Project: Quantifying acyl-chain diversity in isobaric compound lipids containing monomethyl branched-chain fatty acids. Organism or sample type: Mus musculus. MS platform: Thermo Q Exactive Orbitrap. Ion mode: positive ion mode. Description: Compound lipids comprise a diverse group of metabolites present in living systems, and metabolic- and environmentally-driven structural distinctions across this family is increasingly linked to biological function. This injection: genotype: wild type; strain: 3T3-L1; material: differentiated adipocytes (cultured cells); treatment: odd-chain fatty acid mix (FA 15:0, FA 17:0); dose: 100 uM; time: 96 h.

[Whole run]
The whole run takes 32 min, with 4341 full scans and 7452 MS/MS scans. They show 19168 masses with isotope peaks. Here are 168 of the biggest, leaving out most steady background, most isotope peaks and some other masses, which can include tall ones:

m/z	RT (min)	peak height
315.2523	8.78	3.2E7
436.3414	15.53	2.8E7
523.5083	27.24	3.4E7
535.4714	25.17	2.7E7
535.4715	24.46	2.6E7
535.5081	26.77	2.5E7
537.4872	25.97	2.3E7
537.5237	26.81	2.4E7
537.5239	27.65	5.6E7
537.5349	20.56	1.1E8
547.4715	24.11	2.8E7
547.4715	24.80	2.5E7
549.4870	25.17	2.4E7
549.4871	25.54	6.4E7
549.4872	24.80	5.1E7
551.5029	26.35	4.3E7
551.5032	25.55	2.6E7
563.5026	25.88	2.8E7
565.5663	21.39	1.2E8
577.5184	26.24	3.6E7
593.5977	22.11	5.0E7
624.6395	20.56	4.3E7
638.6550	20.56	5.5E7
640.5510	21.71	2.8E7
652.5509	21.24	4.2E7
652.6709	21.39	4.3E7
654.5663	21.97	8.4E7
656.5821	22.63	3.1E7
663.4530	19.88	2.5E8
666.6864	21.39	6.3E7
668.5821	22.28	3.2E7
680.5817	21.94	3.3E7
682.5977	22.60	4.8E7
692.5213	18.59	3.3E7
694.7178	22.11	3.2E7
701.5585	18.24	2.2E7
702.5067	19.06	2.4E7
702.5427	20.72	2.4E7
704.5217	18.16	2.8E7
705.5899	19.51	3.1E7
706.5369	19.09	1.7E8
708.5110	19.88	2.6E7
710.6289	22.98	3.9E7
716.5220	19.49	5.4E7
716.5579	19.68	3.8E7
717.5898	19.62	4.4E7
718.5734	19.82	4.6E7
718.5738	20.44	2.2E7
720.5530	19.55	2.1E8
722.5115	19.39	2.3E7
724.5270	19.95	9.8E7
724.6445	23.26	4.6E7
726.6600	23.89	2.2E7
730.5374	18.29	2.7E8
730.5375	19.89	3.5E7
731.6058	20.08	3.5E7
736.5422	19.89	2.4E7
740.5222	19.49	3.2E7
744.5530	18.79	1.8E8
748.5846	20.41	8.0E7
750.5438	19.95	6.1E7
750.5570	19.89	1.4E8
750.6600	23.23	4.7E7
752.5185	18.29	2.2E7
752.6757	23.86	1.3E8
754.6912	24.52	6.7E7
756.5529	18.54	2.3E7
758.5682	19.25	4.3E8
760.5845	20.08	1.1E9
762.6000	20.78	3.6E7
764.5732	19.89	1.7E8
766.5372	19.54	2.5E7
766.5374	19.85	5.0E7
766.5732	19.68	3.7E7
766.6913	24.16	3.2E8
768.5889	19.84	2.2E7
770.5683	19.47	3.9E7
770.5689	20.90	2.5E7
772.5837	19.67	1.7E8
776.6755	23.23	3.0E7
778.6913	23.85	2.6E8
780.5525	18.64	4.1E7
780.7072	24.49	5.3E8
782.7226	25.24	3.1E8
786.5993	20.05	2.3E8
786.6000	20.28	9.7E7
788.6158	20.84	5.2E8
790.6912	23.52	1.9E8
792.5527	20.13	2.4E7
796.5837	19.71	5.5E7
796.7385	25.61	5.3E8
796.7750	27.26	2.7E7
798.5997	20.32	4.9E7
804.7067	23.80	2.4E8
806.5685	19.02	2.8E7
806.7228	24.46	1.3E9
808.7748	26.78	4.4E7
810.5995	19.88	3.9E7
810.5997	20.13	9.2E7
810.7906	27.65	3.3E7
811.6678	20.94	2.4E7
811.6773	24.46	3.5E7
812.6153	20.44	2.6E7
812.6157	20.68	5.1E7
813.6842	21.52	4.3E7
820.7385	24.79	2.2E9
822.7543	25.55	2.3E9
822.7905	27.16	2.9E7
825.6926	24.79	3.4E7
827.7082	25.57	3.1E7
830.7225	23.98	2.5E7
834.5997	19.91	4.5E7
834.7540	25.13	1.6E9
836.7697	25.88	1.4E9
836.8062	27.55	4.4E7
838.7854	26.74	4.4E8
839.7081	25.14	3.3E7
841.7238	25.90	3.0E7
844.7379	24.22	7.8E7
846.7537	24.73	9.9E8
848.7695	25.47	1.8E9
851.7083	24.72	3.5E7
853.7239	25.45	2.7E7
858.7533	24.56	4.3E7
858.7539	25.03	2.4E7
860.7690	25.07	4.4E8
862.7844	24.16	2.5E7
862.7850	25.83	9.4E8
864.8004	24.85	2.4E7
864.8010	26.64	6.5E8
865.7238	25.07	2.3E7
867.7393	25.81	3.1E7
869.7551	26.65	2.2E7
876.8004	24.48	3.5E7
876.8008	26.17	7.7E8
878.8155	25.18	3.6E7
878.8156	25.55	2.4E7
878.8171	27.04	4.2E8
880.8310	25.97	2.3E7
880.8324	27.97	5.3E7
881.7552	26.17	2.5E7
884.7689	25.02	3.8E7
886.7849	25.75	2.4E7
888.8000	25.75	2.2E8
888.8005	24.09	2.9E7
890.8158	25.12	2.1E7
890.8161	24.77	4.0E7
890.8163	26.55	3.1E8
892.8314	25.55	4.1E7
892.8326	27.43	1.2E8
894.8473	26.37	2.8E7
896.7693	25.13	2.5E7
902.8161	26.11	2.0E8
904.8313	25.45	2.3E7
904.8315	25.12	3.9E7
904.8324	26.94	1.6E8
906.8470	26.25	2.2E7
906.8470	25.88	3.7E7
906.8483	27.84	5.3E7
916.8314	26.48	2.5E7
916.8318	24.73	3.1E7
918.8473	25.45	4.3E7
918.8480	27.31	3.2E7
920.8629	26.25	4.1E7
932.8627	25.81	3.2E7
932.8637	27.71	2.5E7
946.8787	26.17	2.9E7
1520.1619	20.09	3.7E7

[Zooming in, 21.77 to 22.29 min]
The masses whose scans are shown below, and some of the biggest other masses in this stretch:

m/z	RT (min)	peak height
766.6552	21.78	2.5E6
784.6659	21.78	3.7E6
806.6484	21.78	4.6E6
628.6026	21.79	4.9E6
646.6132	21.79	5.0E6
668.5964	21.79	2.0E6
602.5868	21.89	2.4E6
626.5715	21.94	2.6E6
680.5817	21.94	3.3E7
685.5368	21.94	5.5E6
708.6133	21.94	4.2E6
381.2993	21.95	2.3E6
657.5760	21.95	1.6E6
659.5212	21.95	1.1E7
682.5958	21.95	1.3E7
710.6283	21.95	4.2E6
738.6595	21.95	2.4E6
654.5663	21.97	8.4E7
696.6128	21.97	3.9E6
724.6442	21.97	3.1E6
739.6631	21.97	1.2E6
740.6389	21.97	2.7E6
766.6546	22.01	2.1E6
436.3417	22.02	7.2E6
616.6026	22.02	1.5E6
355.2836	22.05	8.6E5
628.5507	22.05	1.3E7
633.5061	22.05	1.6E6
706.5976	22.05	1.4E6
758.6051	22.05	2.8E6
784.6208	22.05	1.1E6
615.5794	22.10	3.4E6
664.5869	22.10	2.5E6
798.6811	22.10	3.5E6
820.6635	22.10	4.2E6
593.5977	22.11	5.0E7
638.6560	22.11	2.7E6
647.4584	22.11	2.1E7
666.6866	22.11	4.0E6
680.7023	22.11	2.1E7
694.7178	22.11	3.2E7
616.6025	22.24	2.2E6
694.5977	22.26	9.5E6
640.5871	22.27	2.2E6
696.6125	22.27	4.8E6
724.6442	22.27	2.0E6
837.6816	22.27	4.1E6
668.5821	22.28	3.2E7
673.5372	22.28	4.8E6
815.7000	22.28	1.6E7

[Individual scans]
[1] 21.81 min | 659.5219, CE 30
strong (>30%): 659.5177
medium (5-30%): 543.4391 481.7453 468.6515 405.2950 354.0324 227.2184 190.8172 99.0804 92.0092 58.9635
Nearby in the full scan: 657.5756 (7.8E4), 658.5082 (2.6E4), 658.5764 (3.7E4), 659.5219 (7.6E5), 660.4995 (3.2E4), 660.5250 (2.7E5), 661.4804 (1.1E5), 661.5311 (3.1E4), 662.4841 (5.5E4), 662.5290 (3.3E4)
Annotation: Ion formula C39H72NaO6+; adduct and structure open. This scan alone may not settle the call.

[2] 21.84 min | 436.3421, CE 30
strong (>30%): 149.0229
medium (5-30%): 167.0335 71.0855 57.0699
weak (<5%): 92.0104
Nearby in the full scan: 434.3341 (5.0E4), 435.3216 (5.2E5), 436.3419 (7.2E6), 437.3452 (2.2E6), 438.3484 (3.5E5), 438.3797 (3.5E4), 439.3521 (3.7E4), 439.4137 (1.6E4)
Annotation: C26H46NO4+; most likely C26H42O4 as [M+NH4]+. No structure assigned. Class: Benzene and substituted derivatives.
Candidates for C26H42O4 [M+NH4]+, with the chance of each: Dinonyl phthalate, CCCCCCCCCOC(=O)c1ccccc1C(=O)OCCCCCCCCC (0.11); Octyl decyl phthalate, CCCCCCCCCCOC(=O)c1ccccc1C(=O)OCCCCCCCC (0.05); 1-O-heptyl 2-O-undecyl benzene-1,2-dicarboxylate, CCCCCCCCCCCOC(=O)c1ccccc1C(=O)OCCCCCCC (0.04); bis(2-ethylheptyl) benzene-1,2-dicarboxylate, CCCCCC(CC)COC(=O)c1ccccc1C(=O)OCC(CC)CCCCC (0.03); not listed (0.77)
Peak formulas, by exact mass: 57.0699: C4H9+; 71.0855: C5H11+; 149.0229: C8H5O3+; 167.0335: C8H7O4+

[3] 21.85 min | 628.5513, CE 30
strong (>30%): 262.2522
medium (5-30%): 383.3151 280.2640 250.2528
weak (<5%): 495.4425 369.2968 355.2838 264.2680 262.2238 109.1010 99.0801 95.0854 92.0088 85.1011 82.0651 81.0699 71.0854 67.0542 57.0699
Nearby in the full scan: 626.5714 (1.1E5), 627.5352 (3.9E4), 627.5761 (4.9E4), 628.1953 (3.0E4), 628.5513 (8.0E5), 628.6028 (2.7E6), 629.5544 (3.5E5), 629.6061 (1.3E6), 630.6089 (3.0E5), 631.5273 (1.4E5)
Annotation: Ion formula C37H74NO6+; adduct and structure open. Class: Glycerolipids. This scan alone may not settle the call. The spectrum may be mixed.
Peak formulas, by exact mass: 57.0699: C4H9+; 95.0854: C7H11+; 250.2528: C17H32N+; 262.2522: C18H32N+; 383.3151: C23H43O4+

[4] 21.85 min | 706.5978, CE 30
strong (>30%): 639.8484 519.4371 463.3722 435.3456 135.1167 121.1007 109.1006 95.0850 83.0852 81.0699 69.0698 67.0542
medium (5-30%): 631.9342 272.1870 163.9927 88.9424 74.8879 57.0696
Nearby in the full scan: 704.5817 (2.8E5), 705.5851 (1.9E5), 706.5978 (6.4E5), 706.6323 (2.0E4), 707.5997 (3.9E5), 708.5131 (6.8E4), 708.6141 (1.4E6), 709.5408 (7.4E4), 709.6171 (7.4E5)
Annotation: Best ion formula, uncertain: C43H80NO6+.
Peak formulas, by exact mass: 57.0696: C4H9+; 67.0542: C5H7+; 69.0698: C5H9+; 81.0699: C6H9+; 83.0852: C6H11+; 95.0850: C7H11+; 109.1006: C8H13+; 121.1007: C9H13+; 135.1167: C10H15+; 435.3456: C27H47O4+

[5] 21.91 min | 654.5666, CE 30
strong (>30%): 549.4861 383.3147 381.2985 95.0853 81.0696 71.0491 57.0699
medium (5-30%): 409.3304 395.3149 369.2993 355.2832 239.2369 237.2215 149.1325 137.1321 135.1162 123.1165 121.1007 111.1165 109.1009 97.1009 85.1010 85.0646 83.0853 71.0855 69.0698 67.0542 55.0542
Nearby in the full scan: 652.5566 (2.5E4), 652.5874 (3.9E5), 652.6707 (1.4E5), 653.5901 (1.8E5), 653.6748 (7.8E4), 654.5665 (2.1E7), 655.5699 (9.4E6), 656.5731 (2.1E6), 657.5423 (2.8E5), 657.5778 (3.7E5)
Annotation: [M+NH4]+ of TG 36:1, C39H72O6 (rule-based lipid annotation). Sum composition; the individual chains are not resolved.
Peak formulas, by exact mass: 55.0542: C4H7+; 57.0699: C4H9+; 67.0542: C5H7+; 69.0698: C5H9+; 71.0491: C4H7O+; 71.0855: C5H11+; 81.0696: C6H9+; 83.0853: C6H11+; 85.0646: C5H9O+; 85.1010: C6H13+; 95.0853: C7H11+; 97.1009: C7H13+; 109.1009: C8H13+; 111.1165: C8H15+; 121.1007: C9H13+; 123.1165: C9H15+; 135.1162: C10H15+; 137.1321: C10H17+; 149.1325: C11H17+; 237.2215: C16H29O+; 239.2369: C16H31O+; 355.2832: C21H39O4+; 369.2993: C22H41O4+; 381.2985: C23H41O4+; 383.3147: C23H43O4+; 395.3149: C24H43O4+; 409.3304: C25H45O4+; 549.4861: C35H65O4+

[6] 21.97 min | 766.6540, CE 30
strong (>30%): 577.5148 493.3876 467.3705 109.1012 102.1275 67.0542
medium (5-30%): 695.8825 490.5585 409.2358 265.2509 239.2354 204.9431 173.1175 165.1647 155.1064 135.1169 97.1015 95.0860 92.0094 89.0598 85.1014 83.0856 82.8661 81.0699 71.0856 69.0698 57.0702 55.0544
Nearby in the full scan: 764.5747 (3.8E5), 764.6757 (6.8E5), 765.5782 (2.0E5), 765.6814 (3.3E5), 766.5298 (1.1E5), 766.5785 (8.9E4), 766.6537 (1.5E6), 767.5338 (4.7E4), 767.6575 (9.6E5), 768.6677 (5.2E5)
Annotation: Ion formula C46H88NO7+; adduct and structure open. Class: Glycerolipids. This scan alone may not settle the call.
Peak formulas, by exact mass: 55.0544: C4H7+; 57.0702: C4H9+; 67.0542: C5H7+; 69.0698: C5H9+; 71.0856: C5H11+; 81.0699: C6H9+; 83.0856: C6H11+; 85.1014: C6H13+; 95.0860: C7H11+; 97.1015: C7H13+; 109.1012: C8H13+; 135.1169: C10H15+; 155.1064: C9H15O2+; 173.1175: C9H17O3+; 239.2354: C16H31O+; 467.3705: C28H51O5+; 493.3876: C30H53O5+

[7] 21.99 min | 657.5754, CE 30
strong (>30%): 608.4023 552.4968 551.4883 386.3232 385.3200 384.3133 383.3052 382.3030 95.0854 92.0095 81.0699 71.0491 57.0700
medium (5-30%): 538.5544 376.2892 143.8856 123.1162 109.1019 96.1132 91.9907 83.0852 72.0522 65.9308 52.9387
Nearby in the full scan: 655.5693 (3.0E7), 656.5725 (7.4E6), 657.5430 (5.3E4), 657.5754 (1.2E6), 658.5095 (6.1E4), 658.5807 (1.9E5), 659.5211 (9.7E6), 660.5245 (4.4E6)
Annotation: Best ion formula, uncertain: C38H77N2O6+. This ion alone may not settle the call.
Peak formulas, by exact mass: 57.0700: C4H9+; 71.0491: C4H7O+; 81.0699: C6H9+; 83.0852: C6H11+; 95.0854: C7H11+; 109.1019: C8H13+; 123.1162: C9H15+; 538.5544: C35H72NO2+; 552.4968: C34H66NO4+

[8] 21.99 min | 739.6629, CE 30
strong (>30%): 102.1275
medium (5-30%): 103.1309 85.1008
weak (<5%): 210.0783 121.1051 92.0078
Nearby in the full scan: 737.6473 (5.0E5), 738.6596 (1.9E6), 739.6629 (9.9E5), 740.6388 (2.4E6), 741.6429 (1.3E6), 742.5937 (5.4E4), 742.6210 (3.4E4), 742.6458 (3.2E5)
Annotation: By mass alone: 102.1275 C6H16N+, 85.1008 C6H13+.

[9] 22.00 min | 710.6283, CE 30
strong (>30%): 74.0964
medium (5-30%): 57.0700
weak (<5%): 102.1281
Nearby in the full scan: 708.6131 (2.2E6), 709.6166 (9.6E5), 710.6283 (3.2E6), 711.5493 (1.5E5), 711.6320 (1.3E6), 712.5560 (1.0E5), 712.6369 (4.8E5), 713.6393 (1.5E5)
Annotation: Best ion formula, uncertain: C43H84NO6+. This scan alone may not settle the call.
Peak formulas, by exact mass: 57.0700: C4H9+

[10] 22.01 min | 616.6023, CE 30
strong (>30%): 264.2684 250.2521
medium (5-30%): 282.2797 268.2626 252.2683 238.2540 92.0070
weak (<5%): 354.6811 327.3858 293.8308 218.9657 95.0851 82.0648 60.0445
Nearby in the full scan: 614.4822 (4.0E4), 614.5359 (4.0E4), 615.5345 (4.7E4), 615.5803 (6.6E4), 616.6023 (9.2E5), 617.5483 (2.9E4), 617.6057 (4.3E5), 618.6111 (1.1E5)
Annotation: Level 3: Cer 41:2;O2 | C41H79NO3 | [M+H-H2O]+. Only the total of carbons and double bonds is known.
Peak formulas, by exact mass: 250.2521: C17H32N+; 252.2683: C17H34N+; 264.2684: C18H34N+; 268.2626: C17H34NO+

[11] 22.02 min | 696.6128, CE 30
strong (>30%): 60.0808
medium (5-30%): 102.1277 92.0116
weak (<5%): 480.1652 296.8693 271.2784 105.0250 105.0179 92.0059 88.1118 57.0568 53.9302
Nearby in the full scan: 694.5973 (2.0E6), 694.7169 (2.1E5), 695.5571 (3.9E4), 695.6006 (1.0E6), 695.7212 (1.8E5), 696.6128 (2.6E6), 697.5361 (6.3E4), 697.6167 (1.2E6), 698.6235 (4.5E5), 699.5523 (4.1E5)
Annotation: Best ion formula, uncertain: C42H82NO6+.
Peak formulas, by exact mass: 60.0808: C3H10N+; 102.1277: C6H16N+

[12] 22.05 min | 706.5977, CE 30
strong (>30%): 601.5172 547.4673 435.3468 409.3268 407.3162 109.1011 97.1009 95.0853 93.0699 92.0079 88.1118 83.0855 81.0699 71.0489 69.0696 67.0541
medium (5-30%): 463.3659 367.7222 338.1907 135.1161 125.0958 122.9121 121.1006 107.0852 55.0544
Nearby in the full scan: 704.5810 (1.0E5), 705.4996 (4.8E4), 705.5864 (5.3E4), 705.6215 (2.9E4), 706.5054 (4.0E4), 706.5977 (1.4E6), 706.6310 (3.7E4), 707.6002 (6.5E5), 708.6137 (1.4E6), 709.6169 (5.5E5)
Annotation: Ion formula C43H80NO6+; adduct and structure open. Class: Glycerolipids.
Peak formulas, by exact mass: 55.0544: C4H7+; 67.0541: C5H7+; 69.0696: C5H9+; 71.0489: C4H7O+; 81.0699: C6H9+; 83.0855: C6H11+; 93.0699: C7H9+; 95.0853: C7H11+; 97.1009: C7H13+; 107.0852: C8H11+; 109.1011: C8H13+; 121.1006: C9H13+; 125.0958: C8H13O+; 135.1161: C10H15+; 435.3468: C27H47O4+; 463.3659: C28H49NO4+•; 601.5172: C39H69O4+

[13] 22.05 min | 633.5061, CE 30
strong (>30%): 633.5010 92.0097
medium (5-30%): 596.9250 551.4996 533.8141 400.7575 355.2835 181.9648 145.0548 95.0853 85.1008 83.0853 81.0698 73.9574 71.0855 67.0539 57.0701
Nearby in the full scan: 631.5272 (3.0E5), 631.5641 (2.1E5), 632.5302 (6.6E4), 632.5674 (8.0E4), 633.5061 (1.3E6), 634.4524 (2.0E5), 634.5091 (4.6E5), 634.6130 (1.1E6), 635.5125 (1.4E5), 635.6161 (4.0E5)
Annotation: Tentative formulas, best first: C37H70NaO6+, score 0.23; C39H69O6+, score 0.09. By mass alone: 95.0853 C7H11+, 85.1008 C6H13+, 83.0853 C6H11+, 81.0698 C6H9+, 71.0855 C5H11+, 67.0539 C5H7+, 57.0701 C4H9+.

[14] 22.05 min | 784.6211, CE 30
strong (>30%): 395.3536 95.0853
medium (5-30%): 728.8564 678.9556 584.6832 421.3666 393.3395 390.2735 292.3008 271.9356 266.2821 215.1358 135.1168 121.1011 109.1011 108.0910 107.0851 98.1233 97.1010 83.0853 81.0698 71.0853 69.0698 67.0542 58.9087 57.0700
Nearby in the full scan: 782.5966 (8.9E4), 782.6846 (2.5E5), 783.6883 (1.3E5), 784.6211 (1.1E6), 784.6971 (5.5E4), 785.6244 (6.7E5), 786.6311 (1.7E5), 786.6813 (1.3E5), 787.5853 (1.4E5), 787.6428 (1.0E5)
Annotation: Probably PE O-40:3, C45H86NO7P, as [M+H]+.
Peak formulas, by exact mass: 57.0700: C4H9+; 67.0542: C5H7+; 69.0698: C5H9+; 71.0853: C5H11+; 81.0698: C6H9+; 83.0853: C6H11+; 95.0853: C7H11+; 97.1010: C7H13+; 107.0851: C8H11+; 109.1011: C8H13+; 121.1011: C9H13+; 135.1168: C10H15+; 395.3536: C28H45N+•; 421.3666: C27H49O3+

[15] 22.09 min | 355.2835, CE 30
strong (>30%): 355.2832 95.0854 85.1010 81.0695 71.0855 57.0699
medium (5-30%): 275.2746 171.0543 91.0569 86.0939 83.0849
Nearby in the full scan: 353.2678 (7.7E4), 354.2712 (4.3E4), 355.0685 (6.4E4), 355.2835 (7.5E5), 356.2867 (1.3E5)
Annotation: Best ion formula, uncertain: C21H39O4+. This scan alone may not settle the call.
Peak formulas, by exact mass: 57.0699: C4H9+; 71.0855: C5H11+; 81.0695: C6H9+; 83.0849: C6H11+; 85.1010: C6H13+; 95.0854: C7H11+; 355.2832: C21H39O4+ precursor

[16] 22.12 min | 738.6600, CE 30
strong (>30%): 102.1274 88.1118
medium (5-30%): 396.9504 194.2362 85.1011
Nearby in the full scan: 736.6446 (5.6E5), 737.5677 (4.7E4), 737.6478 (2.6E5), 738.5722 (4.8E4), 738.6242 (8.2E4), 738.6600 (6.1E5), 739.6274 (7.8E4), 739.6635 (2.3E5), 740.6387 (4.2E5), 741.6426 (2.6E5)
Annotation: Formula only (level 4): ion C45H88NO6+; adduct uncertain.
Peak formulas, by exact mass: 85.1011: C6H13+

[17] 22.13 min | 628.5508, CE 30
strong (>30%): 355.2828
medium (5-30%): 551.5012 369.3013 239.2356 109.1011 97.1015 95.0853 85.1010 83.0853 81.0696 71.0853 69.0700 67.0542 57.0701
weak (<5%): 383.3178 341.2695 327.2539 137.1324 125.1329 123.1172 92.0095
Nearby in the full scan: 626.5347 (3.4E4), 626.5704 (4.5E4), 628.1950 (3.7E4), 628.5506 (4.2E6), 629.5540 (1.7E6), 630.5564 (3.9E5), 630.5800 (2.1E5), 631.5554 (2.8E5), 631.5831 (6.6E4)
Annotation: C37H74NO6+; most likely C37H70O6 as [M+NH4]+. No structure assigned. Class: Glycerolipids.
Peak formulas, by exact mass: 57.0701: C4H9+; 67.0542: C5H7+; 69.0700: C5H9+; 71.0853: C5H11+; 81.0696: C6H9+; 83.0853: C6H11+; 85.1010: C6H13+; 95.0853: C7H11+; 97.1015: C7H13+; 109.1011: C8H13+; 123.1172: C9H15+; 239.2356: C16H31O+; 355.2828: C21H39O4+; 551.5012: C35H67O4+ loss of C2H7NO2

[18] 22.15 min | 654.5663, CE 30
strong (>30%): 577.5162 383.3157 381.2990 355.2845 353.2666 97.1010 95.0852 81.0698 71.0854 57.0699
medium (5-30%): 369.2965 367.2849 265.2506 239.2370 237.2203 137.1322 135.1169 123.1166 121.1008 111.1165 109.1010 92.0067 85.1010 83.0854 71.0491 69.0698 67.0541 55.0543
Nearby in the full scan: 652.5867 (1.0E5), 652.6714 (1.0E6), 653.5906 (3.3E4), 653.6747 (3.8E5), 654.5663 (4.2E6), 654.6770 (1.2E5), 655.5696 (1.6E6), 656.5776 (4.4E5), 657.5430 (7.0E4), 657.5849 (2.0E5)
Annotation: Ion formula C39H76NO6+; adduct and structure open. Class: Glycerolipids.
Peak formulas, by exact mass: 55.0543: C4H7+; 57.0699: C4H9+; 67.0541: C5H7+; 69.0698: C5H9+; 71.0491: C4H7O+; 71.0854: C5H11+; 81.0698: C6H9+; 83.0854: C6H11+; 85.1010: C6H13+; 95.0852: C7H11+; 97.1010: C7H13+; 109.1010: C8H13+; 111.1165: C8H15+; 121.1008: C9H13+; 123.1166: C9H15+; 135.1169: C10H15+; 137.1322: C10H17+; 237.2203: C16H29O+; 239.2370: C16H31O+; 353.2666: C21H37O4+; 355.2845: C21H39O4+; 381.2990: C23H41O4+; 383.3157: C23H43O4+; 577.5162: C37H69O4+ loss of C2H7NO2

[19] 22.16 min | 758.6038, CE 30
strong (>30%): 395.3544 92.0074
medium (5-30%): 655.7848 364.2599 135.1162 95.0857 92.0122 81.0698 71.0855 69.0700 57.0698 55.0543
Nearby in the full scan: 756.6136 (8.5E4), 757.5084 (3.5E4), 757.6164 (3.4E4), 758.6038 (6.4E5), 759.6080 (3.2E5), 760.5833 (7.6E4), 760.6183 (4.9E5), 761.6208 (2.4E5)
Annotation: C43H85NO7P+; most likely C43H84NO7P as [M+H]+. No structure assigned. Class: Glycerophospholipids.
Peak formulas, by exact mass: 55.0543: C4H7+; 57.0698: C4H9+; 69.0700: C5H9+; 71.0855: C5H11+; 81.0698: C6H9+; 95.0857: C7H11+; 135.1162: C10H15+; 364.2599: C18H39NO4P+; 395.3544: C28H45N+•

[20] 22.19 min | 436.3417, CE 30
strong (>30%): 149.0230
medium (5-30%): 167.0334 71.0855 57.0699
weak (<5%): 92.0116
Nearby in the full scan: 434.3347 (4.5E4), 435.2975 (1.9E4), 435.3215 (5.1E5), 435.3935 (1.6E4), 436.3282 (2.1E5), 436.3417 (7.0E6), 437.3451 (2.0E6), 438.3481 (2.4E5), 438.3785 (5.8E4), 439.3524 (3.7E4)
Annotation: C26H46NO4+; most likely C26H42O4 as [M+NH4]+. No structure assigned. Class: Benzene and substituted derivatives.
Candidates for C26H42O4 [M+NH4]+, with the chance of each: Dinonyl phthalate, CCCCCCCCCOC(=O)c1ccccc1C(=O)OCCCCCCCCC (0.11); Octyl decyl phthalate, CCCCCCCCCCOC(=O)c1ccccc1C(=O)OCCCCCCCC (0.05); 1-O-heptyl 2-O-undecyl benzene-1,2-dicarboxylate, CCCCCCCCCCCOC(=O)c1ccccc1C(=O)OCCCCCCC (0.04); bis(2-ethylheptyl) benzene-1,2-dicarboxylate, CCCCCC(CC)COC(=O)c1ccccc1C(=O)OCC(CC)CCCCC (0.03); not listed (0.77)
Peak formulas, by exact mass: 57.0699: C4H9+; 71.0855: C5H11+; 149.0230: C8H5O3+; 167.0334: C8H7O4+

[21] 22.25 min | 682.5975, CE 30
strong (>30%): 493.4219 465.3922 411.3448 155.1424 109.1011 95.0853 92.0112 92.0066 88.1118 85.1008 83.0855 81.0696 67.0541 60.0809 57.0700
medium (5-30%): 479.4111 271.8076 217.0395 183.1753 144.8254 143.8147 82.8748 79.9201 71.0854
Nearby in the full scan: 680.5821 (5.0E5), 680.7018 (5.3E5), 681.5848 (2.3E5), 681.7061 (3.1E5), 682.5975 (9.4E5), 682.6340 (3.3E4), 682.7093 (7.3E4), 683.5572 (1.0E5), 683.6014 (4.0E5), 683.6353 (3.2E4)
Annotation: Ion formula C41H80NO6+; adduct and structure open. Class: Glycerolipids.
Peak formulas, by exact mass: 57.0700: C4H9+; 67.0541: C5H7+; 71.0854: C5H11+; 81.0696: C6H9+; 83.0855: C6H11+; 85.1008: C6H13+; 95.0853: C7H11+; 109.1011: C8H13+; 155.1424: C10H19O+; 411.3448: C25H47O4+; 465.3922: C29H53O4+

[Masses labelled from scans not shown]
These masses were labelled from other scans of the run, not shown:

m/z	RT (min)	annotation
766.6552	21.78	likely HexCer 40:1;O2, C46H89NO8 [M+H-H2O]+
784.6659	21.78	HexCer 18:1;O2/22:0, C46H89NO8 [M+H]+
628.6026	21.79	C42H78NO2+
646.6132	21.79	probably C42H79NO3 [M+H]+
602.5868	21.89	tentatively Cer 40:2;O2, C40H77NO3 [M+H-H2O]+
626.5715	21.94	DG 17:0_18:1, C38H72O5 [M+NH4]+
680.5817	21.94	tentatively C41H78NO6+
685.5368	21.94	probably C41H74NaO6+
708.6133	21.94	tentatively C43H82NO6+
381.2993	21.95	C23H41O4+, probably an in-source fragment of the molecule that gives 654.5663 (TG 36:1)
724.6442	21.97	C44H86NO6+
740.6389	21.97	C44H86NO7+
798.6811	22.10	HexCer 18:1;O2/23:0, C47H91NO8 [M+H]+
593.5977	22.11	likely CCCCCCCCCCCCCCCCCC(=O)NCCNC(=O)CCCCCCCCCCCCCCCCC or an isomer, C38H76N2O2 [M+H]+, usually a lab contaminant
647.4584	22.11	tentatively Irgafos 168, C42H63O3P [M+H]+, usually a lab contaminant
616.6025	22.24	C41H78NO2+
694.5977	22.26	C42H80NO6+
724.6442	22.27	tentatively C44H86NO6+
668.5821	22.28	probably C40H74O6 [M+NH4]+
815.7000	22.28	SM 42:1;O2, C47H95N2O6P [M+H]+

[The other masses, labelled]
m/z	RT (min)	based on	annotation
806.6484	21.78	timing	probably [M+Na]+ of the molecule that gives 784.6659 (HexCer 18:1;O2/22:0)
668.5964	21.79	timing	probably [M+Na]+ of the molecule that gives 646.6132 (C42H79NO3)
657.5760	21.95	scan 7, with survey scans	probably an isotope peak of 654.5663, and not the ion that its scan alone suggests
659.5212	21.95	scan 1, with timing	probably [M+Na]+ of the molecule that gives 654.5663 (TG 36:1)
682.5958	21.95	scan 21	C41H80NO6+
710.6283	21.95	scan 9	tentatively C43H84NO6+
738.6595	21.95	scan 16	C45H88NO6+
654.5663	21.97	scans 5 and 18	TG 36:1, C39H72O6 [M+NH4]+
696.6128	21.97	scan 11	tentatively C42H82NO6+
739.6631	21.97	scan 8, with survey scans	probably an isotope peak of 738.6595
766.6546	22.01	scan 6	probably C46H88NO7+
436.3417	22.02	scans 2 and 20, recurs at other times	probably C26H42O4 [M+NH4]+ (perhaps background, or a peak's tail)
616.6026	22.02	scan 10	Cer 41:2;O2, C41H79NO3 [M+H-H2O]+
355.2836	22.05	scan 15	tentatively C21H39O4+
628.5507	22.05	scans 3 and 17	probably C37H70O6 [M+NH4]+
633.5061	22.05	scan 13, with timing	probably [M+Na]+ of the molecule that gives 628.5507 (C37H70O6)
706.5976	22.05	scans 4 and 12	tentatively C43H80NO6+
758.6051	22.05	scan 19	probably C43H84NO7P [M+H]+
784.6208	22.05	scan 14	likely PE O-40:3, C45H86NO7P [M+H]+
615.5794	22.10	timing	probably [M+Na]+ of the molecule that gives 593.5977 (C38H76N2O2), usually a lab contaminant
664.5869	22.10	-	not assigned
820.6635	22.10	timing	probably [M+Na]+ of the molecule that gives 798.6811 (HexCer 18:1;O2/23:0)
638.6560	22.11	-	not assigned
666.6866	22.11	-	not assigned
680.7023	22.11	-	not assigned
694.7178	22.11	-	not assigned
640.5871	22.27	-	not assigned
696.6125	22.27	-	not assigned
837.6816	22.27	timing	probably [M+Na]+ of the molecule that gives 815.7000 (SM 42:1;O2)
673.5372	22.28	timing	probably [M+Na]+ of the molecule that gives 668.5821 (C40H74O6)

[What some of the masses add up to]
- At 21.78 min, 2 masses probably come from one molecule, HexCer 18:1;O2/22:0 (C46H89NO8): 784.6659 [M+H]+ and 806.6484 [M+Na]+.
- At 21.79 min, 2 masses probably come from one molecule, C42H79NO3: 646.6132 [M+H]+ and 668.5964 [M+Na]+.
- At 21.97 min, 3 masses probably come from one molecule, TG 36:1 (C39H72O6): 654.5663 [M+NH4]+, 659.5212 [M+Na]+ and 381.2993 fragment.
- At 22.05 min, 2 masses probably come from one molecule, C37H70O6: 628.5507 [M+NH4]+ and 633.5061 [M+Na]+.
- At 22.10 min, 2 masses probably come from one molecule, HexCer 18:1;O2/23:0 (C47H91NO8): 798.6811 [M+H]+ and 820.6635 [M+Na]+.
- At 22.11 min, 2 masses probably come from one molecule, likely CCCCCCCCCCCCCCCCCC(=O)NCCNC(=O)CCCCCCCCCCCCCCCCC or an isomer (C38H76N2O2), usually a lab contaminant: 593.5977 [M+H]+ and 615.5794 [M+Na]+.
- At 22.28 min, 2 masses probably come from one molecule, SM 42:1;O2 (C47H95N2O6P): 815.7000 [M+H]+ and 837.6816 [M+Na]+.
- At 22.28 min, 2 masses probably come from one molecule, C40H74O6: 668.5821 [M+NH4]+ and 673.5372 [M+Na]+.